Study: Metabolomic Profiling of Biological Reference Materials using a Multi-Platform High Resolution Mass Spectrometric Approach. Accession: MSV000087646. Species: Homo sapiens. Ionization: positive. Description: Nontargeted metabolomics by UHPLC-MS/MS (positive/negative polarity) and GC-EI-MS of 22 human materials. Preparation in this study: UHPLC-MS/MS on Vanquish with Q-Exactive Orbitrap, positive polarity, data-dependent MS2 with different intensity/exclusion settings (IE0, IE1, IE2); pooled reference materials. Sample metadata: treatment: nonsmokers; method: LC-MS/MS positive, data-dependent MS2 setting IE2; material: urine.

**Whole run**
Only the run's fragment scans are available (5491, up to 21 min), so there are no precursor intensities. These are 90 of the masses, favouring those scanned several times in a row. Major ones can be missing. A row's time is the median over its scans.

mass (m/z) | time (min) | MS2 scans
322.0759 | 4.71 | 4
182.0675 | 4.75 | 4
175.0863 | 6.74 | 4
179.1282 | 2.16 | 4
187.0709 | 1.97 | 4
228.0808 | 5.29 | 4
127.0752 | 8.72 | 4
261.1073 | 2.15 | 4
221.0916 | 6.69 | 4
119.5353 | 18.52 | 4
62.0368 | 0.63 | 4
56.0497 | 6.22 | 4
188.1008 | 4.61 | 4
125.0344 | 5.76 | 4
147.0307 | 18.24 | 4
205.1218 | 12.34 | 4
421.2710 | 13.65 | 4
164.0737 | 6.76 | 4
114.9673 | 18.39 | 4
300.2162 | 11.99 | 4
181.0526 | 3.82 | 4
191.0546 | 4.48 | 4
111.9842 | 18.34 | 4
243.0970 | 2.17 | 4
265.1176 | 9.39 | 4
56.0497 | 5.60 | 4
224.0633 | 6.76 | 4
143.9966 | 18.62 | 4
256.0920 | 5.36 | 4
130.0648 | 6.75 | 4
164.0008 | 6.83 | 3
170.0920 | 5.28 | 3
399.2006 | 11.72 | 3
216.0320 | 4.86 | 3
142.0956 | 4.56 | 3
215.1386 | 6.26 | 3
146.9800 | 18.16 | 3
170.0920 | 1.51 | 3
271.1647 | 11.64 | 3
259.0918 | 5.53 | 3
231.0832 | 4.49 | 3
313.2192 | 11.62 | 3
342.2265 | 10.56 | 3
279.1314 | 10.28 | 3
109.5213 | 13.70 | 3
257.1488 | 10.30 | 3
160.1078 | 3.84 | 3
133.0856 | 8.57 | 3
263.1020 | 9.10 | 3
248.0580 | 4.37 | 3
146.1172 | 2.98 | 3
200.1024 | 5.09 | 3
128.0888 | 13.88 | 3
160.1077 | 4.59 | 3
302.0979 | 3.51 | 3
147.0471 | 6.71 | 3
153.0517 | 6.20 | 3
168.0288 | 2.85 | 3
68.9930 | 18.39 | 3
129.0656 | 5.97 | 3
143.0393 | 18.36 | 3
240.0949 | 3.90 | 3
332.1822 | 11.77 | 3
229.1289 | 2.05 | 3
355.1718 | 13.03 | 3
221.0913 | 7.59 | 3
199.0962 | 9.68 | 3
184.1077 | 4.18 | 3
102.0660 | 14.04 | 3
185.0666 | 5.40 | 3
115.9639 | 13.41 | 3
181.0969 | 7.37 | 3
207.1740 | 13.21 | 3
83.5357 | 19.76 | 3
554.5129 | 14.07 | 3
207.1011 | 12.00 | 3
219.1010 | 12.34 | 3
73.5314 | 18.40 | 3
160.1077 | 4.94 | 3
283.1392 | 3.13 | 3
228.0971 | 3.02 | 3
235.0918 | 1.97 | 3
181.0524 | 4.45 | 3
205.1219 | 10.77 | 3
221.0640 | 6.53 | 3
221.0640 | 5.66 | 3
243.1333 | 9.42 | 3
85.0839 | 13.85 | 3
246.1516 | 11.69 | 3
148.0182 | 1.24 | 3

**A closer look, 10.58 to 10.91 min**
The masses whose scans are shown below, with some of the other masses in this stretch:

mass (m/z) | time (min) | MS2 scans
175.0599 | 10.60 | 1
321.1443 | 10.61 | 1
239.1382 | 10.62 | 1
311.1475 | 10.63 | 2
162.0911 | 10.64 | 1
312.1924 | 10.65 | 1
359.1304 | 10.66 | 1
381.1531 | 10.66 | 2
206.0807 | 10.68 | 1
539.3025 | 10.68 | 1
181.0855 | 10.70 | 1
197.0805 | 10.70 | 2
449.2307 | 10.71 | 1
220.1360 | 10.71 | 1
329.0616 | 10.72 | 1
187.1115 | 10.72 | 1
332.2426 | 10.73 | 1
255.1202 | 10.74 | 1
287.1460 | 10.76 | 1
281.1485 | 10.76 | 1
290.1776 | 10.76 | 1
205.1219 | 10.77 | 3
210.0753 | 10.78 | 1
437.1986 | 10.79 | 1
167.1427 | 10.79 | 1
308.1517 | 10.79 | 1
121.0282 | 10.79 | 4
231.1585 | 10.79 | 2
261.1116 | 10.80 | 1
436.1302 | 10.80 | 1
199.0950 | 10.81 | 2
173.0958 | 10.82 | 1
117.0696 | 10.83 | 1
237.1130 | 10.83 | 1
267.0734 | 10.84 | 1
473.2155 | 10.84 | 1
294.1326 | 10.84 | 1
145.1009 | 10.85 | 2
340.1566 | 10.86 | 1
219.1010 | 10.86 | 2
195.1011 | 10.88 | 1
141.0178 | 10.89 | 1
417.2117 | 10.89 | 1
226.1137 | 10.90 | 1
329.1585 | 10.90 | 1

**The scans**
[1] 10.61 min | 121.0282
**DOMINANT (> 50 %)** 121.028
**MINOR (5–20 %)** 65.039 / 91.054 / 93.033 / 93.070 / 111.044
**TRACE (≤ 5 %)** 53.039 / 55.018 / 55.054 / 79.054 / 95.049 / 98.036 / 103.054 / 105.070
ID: [M+H-H2O]+ of C7H6O3; best candidate, uncertain: Salicylic acid, O=C(O)c1ccccc1O.

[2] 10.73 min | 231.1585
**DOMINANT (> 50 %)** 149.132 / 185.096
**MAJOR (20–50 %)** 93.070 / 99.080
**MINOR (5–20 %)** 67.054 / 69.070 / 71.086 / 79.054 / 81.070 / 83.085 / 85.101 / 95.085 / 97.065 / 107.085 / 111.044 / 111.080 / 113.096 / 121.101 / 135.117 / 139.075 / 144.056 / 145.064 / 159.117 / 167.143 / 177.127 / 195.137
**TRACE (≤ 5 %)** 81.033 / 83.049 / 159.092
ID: C12H23O4+; most likely C12H22O4 as [M+H]+. No structure assigned. Confidence 0.96. Class: Fatty Acyls.
Fragment ions:
195.137 C12H19O2+ (loss of 2 H2O)
177.127 C12H17O+ (loss of 3 H2O)
167.143 C11H19O+ (loss of CH2O2 + H2O)
159.117 C12H15+
149.132 C11H17+
135.117 C10H15+
121.101 C9H13+
113.096 C7H13O+
111.080 C7H11O+
111.044 C6H7O2+
107.085 C8H11+
99.080 C6H11O+
97.065 C6H9O+
95.085 C7H11+
93.070 C7H9+
85.101 C6H13+
83.085 C6H11+
83.049 C5H7O+
81.070 C6H9+
81.033 C5H5O+
79.054 C6H7+
71.086 C5H11+
69.070 C5H9+
67.054 C5H7+

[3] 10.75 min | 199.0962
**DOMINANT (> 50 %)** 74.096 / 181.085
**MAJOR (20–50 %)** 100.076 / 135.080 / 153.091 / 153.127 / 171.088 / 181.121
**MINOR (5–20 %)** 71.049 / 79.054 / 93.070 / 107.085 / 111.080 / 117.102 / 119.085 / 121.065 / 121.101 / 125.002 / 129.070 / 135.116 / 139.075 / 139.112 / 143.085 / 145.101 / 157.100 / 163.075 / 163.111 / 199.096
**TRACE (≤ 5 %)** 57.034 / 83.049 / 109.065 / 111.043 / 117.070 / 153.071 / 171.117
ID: C10H15O4+; most likely C10H14O4 as [M+H]+. No structure assigned.

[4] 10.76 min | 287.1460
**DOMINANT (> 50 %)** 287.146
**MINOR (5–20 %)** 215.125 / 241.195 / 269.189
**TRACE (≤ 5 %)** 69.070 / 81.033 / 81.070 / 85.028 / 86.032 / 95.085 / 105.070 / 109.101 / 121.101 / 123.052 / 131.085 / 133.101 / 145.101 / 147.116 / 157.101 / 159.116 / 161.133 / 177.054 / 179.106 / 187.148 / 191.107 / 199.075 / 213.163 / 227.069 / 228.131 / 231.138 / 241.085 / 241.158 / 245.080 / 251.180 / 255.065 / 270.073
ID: By mass alone: 159.116 C12H15+, 157.101 C12H13+, 145.101 C11H13+, 133.101 C10H13+, 131.085 C10H11+, 121.101 C9H13+, 109.101 C8H13+, 105.070 C8H9+, 95.085 C7H11+, 85.028 C4H5O2+, 81.070 C6H9+, 81.033 C5H5O+, 69.070 C5H9+. No confident formula. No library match.

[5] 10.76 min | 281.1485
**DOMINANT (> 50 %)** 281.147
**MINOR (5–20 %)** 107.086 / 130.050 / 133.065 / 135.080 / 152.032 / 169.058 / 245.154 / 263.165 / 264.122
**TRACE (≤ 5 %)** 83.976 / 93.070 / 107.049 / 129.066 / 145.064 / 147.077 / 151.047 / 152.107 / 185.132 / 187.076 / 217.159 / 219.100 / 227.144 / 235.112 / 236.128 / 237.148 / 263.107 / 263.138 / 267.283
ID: Mass differences fit NH3 to 264.122, H2O to 263.138, CH3NO to 236.128, C5H7NO3 to 152.107. By mass alone: 152.107 C9H14NO+, 135.080 C9H11O+, 130.050 C5H8NO3+, 129.066 C5H9N2O2+, 107.086 C8H11+, 107.049 C7H7O+, 93.070 C7H9+. No confident formula. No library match.

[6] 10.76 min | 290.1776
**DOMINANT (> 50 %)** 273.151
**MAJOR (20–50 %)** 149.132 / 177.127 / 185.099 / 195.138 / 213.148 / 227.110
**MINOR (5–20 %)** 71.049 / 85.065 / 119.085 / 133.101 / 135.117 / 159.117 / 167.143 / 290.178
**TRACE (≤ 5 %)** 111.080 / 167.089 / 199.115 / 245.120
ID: Tentative composition C14H28NO3S+. Confidence 0.77.
Fragment ions:
290.178 C14H28NO3S+ precursor
273.151 C14H25O3S+ (loss of NH3)
245.120 C12H21O3S+ (loss of C2H7N)
227.110 C12H19O2S+
213.148 C12H21O3+ (loss of C2H7NS)
199.115 C11H19OS+ (loss of C3H9NO2)
195.138 C12H19O2+
185.099 C10H17OS+
177.127 C12H17O+
167.143 C11H19O+
159.117 C12H15+
149.132 C11H17+
135.117 C10H15+
133.101 C10H13+
119.085 C9H11+
111.080 C7H11O+
85.065 C5H9O+
71.049 C4H7O+

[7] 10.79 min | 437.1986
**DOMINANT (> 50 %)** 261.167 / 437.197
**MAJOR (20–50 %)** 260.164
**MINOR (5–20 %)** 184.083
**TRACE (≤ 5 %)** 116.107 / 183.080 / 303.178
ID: Mass differences fit C6H8O6 to 261.167. By mass alone: 116.107 C6H14NO+. No confident formula. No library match.

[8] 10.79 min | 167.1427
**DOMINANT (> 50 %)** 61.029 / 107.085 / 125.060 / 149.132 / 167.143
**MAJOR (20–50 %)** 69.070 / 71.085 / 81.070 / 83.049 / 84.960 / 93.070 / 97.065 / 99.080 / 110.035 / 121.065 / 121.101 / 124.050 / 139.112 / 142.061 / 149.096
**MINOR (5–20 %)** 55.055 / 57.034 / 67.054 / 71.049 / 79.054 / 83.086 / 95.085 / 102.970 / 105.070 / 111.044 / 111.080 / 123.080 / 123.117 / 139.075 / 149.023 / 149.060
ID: Ion formula C11H19O+; adduct and structure open. Confidence 0.99.
Fragment ions:
167.143 C11H19O+ precursor
149.132 C11H17+ (loss of H2O)
139.112 C9H15O+ (loss of C2H4)
123.117 C9H15+ (loss of C2H4O)
123.080 C8H11O+ (loss of C3H8)
121.101 C9H13+ (loss of C2H6O)
111.080 C7H11O+ (loss of C4H8)
107.085 C8H11+ (loss of C3H8O)
105.070 C8H9+
99.080 C6H11O+ (loss of C5H8)
97.065 C6H9O+ (loss of C5H10)
95.085 C7H11+ (loss of C4H8O)
93.070 C7H9+ (loss of C4H10O)
83.086 C6H11+ (loss of C5H8O)
83.049 C5H7O+ (loss of C6H12)
81.070 C6H9+ (loss of C5H10O)
79.054 C6H7+ (loss of C5H12O)
71.085 C5H11+ (loss of C6H8O)
71.049 C4H7O+ (loss of C7H12)
69.070 C5H9+ (loss of C6H10O)
67.054 C5H7+
57.034 C3H5O+
55.055 C4H7+
Ranked candidates for C11H18O [M+H]+:
2-Hexylidenecyclopentanone, CCCCCC=C1CCCC1=O: 0.07
Cyclopentanone, 3-methyl-2-(2-pentenyl)-, CCC=CCC1C(=O)CCC1C: 0.04
something else: 0.89

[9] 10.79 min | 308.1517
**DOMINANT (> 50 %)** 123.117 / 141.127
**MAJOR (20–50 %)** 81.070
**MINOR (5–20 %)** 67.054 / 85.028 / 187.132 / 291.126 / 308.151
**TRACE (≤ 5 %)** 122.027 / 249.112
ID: Ion formula C13H26NO5S+; adduct and structure open. Confidence 0.95.
Fragment ions:
308.151 C13H26NO5S+ precursor
291.126 C13H23O5S+ (loss of NH3)
187.132 C10H19O3+
141.127 C9H17O+
123.117 C9H15+
122.027 C3H8NO2S+
85.028 C4H5O2+
81.070 C6H9+
67.054 C5H7+

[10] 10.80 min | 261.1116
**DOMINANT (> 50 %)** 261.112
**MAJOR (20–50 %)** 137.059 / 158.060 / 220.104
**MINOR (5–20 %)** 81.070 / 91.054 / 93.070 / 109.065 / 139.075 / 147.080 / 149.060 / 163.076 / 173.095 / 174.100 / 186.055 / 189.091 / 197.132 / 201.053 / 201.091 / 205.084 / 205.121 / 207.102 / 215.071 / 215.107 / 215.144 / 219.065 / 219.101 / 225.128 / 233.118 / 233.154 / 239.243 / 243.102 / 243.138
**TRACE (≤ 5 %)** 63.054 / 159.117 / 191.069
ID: Ion formula C15H17O4+; adduct and structure open. Confidence 0.99.
Fragment ions:
261.112 C15H17O4+ precursor
243.102 C15H15O3+ (loss of H2O)
233.118 C14H17O3+ (loss of CO)
219.101 C13H15O3+ (loss of C2H2O)
219.065 C12H11O4+ (loss of C3H6)
215.107 C14H15O2+ (loss of CH2O2)
215.071 C13H11O3+ (loss of C2H6O)
207.102 C12H15O3+ (loss of C3H2O)
205.121 C13H17O2+ (loss of C2O2)
201.091 C13H13O2+ (loss of C2H4O2)
191.069 C11H11O3+ (loss of C4H6O)
189.091 C12H13O2+ (loss of C3H4O2)
173.095 C12H13O+ (loss of C3H4O3)
163.076 C10H11O2+ (loss of C5H6O2)
159.117 C12H15+
149.060 C9H9O2+
147.080 C10H11O+
139.075 C8H11O2+
137.059 C8H9O2+
109.065 C7H9O+
93.070 C7H9+
91.054 C7H7+
81.070 C6H9+

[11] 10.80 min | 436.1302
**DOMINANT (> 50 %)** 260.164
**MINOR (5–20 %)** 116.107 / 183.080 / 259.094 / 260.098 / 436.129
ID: Mass differences fit C6H8O6 to 260.098. By mass alone: 116.107 C6H14NO+. No confident formula. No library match.

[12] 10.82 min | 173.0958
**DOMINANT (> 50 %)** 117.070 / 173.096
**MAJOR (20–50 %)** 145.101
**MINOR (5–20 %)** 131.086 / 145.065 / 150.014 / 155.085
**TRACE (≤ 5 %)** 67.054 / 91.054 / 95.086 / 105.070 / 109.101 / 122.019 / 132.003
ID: Ion formula C12H13O+; adduct and structure open. Possibly formed in the source. Confidence 1.00.
Fragment ions:
173.096 C12H13O+ precursor
155.085 C12H11+ (loss of H2O)
145.101 C11H13+ (loss of CO)
145.065 C10H9O+ (loss of C2H4)
131.086 C10H11+ (loss of C2H2O)
117.070 C9H9+ (loss of C3H4O)
105.070 C8H9+ (loss of C4H4O)
91.054 C7H7+ (loss of C5H6O)
67.054 C5H7+

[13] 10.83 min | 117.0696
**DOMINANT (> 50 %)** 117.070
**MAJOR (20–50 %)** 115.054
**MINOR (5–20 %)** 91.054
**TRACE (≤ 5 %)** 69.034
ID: Ion formula C9H9+; adduct and structure open.

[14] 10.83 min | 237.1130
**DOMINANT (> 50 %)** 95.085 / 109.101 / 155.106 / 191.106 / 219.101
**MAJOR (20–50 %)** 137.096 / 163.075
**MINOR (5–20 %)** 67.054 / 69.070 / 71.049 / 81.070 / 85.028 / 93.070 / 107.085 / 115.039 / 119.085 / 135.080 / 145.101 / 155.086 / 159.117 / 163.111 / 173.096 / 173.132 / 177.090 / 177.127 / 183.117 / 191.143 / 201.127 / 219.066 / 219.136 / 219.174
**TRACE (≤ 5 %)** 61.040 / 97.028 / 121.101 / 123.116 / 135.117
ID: By mass alone: 159.117 C12H15+, 155.106 C9H15O2+, 145.101 C11H13+, 137.096 C9H13O+, 135.080 C9H11O+, 119.085 C9H11+, 115.039 C5H7O3+, 109.101 C8H13+, 107.085 C8H11+, 95.085 C7H11+, 93.070 C7H9+, 85.028 C4H5O2+, 81.070 C6H9+, 71.049 C4H7O+, 69.070 C5H9+, 67.054 C5H7+. No confident formula. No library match.

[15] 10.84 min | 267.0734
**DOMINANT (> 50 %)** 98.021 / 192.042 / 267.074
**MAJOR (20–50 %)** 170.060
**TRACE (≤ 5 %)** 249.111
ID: C13H12N2NaO3+; most likely C13H12N2O3 as [M+Na]+. No structure assigned. Confidence 0.92.
Fragment ions:
267.074 C13H12N2NaO3+ precursor
192.042 C11H7NNaO+ (loss of C2H5NO2)
170.060 C11H8NO+ (loss of C2H4NNaO2)
98.021 C2H5NNaO2+
Ranked candidates for C13H12N2O3 [M+Na]+:
Indolyl-3-acryloylglycine, O=C(O)CNC(=O)C=Cc1c[nH]c2ccccc12: 0.18
2-[3-(1H-indol-2-yl)prop-2-enoylamino]acetic acid, O=C(O)CNC(=O)C=Cc1cc2ccccc2[nH]1: 0.18
something else: 0.64

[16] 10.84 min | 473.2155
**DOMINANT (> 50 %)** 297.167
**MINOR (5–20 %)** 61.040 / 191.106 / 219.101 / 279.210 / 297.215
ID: Tentative composition C26H33O8+. Another ion of the same compound would help confirm this.

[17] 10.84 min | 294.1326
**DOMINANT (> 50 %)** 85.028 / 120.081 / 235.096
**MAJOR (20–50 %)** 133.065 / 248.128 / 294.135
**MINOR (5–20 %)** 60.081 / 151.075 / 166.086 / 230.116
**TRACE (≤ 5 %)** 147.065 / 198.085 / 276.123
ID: C15H20NO5+; most likely C15H19NO5 as [M+H]+. No structure assigned. Confidence 0.96. Class: Carboxylic acids and derivatives.
Fragment ions:
294.135 C15H20NO5+ precursor
276.123 C15H18NO4+ (loss of H2O)
248.128 C14H18NO3+ (loss of CH2O2)
235.096 C13H15O4+ (loss of C2H5NO)
230.116 C14H16NO2+ (loss of CH2O2 + H2O)
166.086 C9H12NO2+
151.075 C9H11O2+
147.065 C6H11O4+
133.065 C9H9O+
120.081 C8H10N+
85.028 C4H5O2+
60.081 C3H10N+
Ranked candidates for C15H19NO5 [M+H]+:
6-[(1-carboxy-2-phenylethyl)amino]-6-oxohexanoic acid, O=C(O)CCCCC(=O)NC(Cc1ccccc1)C(=O)O (in silico): 0.24
something else: 0.76

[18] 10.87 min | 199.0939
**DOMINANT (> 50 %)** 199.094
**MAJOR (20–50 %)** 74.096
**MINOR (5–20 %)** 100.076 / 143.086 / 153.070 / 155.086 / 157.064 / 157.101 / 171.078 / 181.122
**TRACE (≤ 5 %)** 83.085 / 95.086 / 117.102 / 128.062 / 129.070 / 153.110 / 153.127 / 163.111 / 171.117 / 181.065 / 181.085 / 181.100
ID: By mass alone: 117.102 C5H13N2O+, 83.085 C6H11+. No confident formula. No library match.

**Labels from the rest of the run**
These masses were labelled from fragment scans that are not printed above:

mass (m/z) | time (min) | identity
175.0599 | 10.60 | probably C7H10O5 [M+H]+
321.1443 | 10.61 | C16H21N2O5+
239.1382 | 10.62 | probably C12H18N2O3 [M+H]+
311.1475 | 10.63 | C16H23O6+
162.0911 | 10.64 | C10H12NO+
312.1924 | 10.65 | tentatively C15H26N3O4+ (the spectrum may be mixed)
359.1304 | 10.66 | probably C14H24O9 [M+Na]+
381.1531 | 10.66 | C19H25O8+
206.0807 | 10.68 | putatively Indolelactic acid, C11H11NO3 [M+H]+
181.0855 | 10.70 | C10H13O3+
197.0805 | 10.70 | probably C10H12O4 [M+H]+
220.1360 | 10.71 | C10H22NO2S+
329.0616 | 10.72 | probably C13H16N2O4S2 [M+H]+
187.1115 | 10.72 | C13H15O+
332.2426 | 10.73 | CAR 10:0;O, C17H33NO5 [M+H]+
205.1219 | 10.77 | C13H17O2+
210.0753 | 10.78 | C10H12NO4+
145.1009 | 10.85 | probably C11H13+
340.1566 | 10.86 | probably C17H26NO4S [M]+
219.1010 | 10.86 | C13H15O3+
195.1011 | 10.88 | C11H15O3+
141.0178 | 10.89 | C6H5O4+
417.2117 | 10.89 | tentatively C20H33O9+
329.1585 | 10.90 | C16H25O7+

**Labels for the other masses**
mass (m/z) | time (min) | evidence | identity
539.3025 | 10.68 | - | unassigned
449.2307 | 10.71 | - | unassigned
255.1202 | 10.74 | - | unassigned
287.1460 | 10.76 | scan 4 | unassigned
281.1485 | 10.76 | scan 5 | unassigned
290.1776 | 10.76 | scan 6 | tentatively C14H28NO3S+
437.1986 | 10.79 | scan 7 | unassigned
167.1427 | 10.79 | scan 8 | C11H19O+
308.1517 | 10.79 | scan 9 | C13H26NO5S+
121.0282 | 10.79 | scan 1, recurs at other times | tentatively Salicylic acid, C7H6O3 [M+H-H2O]+ (perhaps background, or a peak's tail)
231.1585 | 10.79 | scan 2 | probably C12H22O4 [M+H]+
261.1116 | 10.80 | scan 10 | C15H17O4+
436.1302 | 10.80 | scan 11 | unassigned
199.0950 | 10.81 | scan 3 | probably C10H14O4 [M+H]+
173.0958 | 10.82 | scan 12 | C12H13O+
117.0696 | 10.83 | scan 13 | probably C9H9+
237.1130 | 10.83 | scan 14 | unassigned
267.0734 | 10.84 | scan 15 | probably C13H12N2O3 [M+Na]+
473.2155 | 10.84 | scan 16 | tentatively C26H33O8+
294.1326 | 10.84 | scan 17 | probably C15H19NO5 [M+H]+
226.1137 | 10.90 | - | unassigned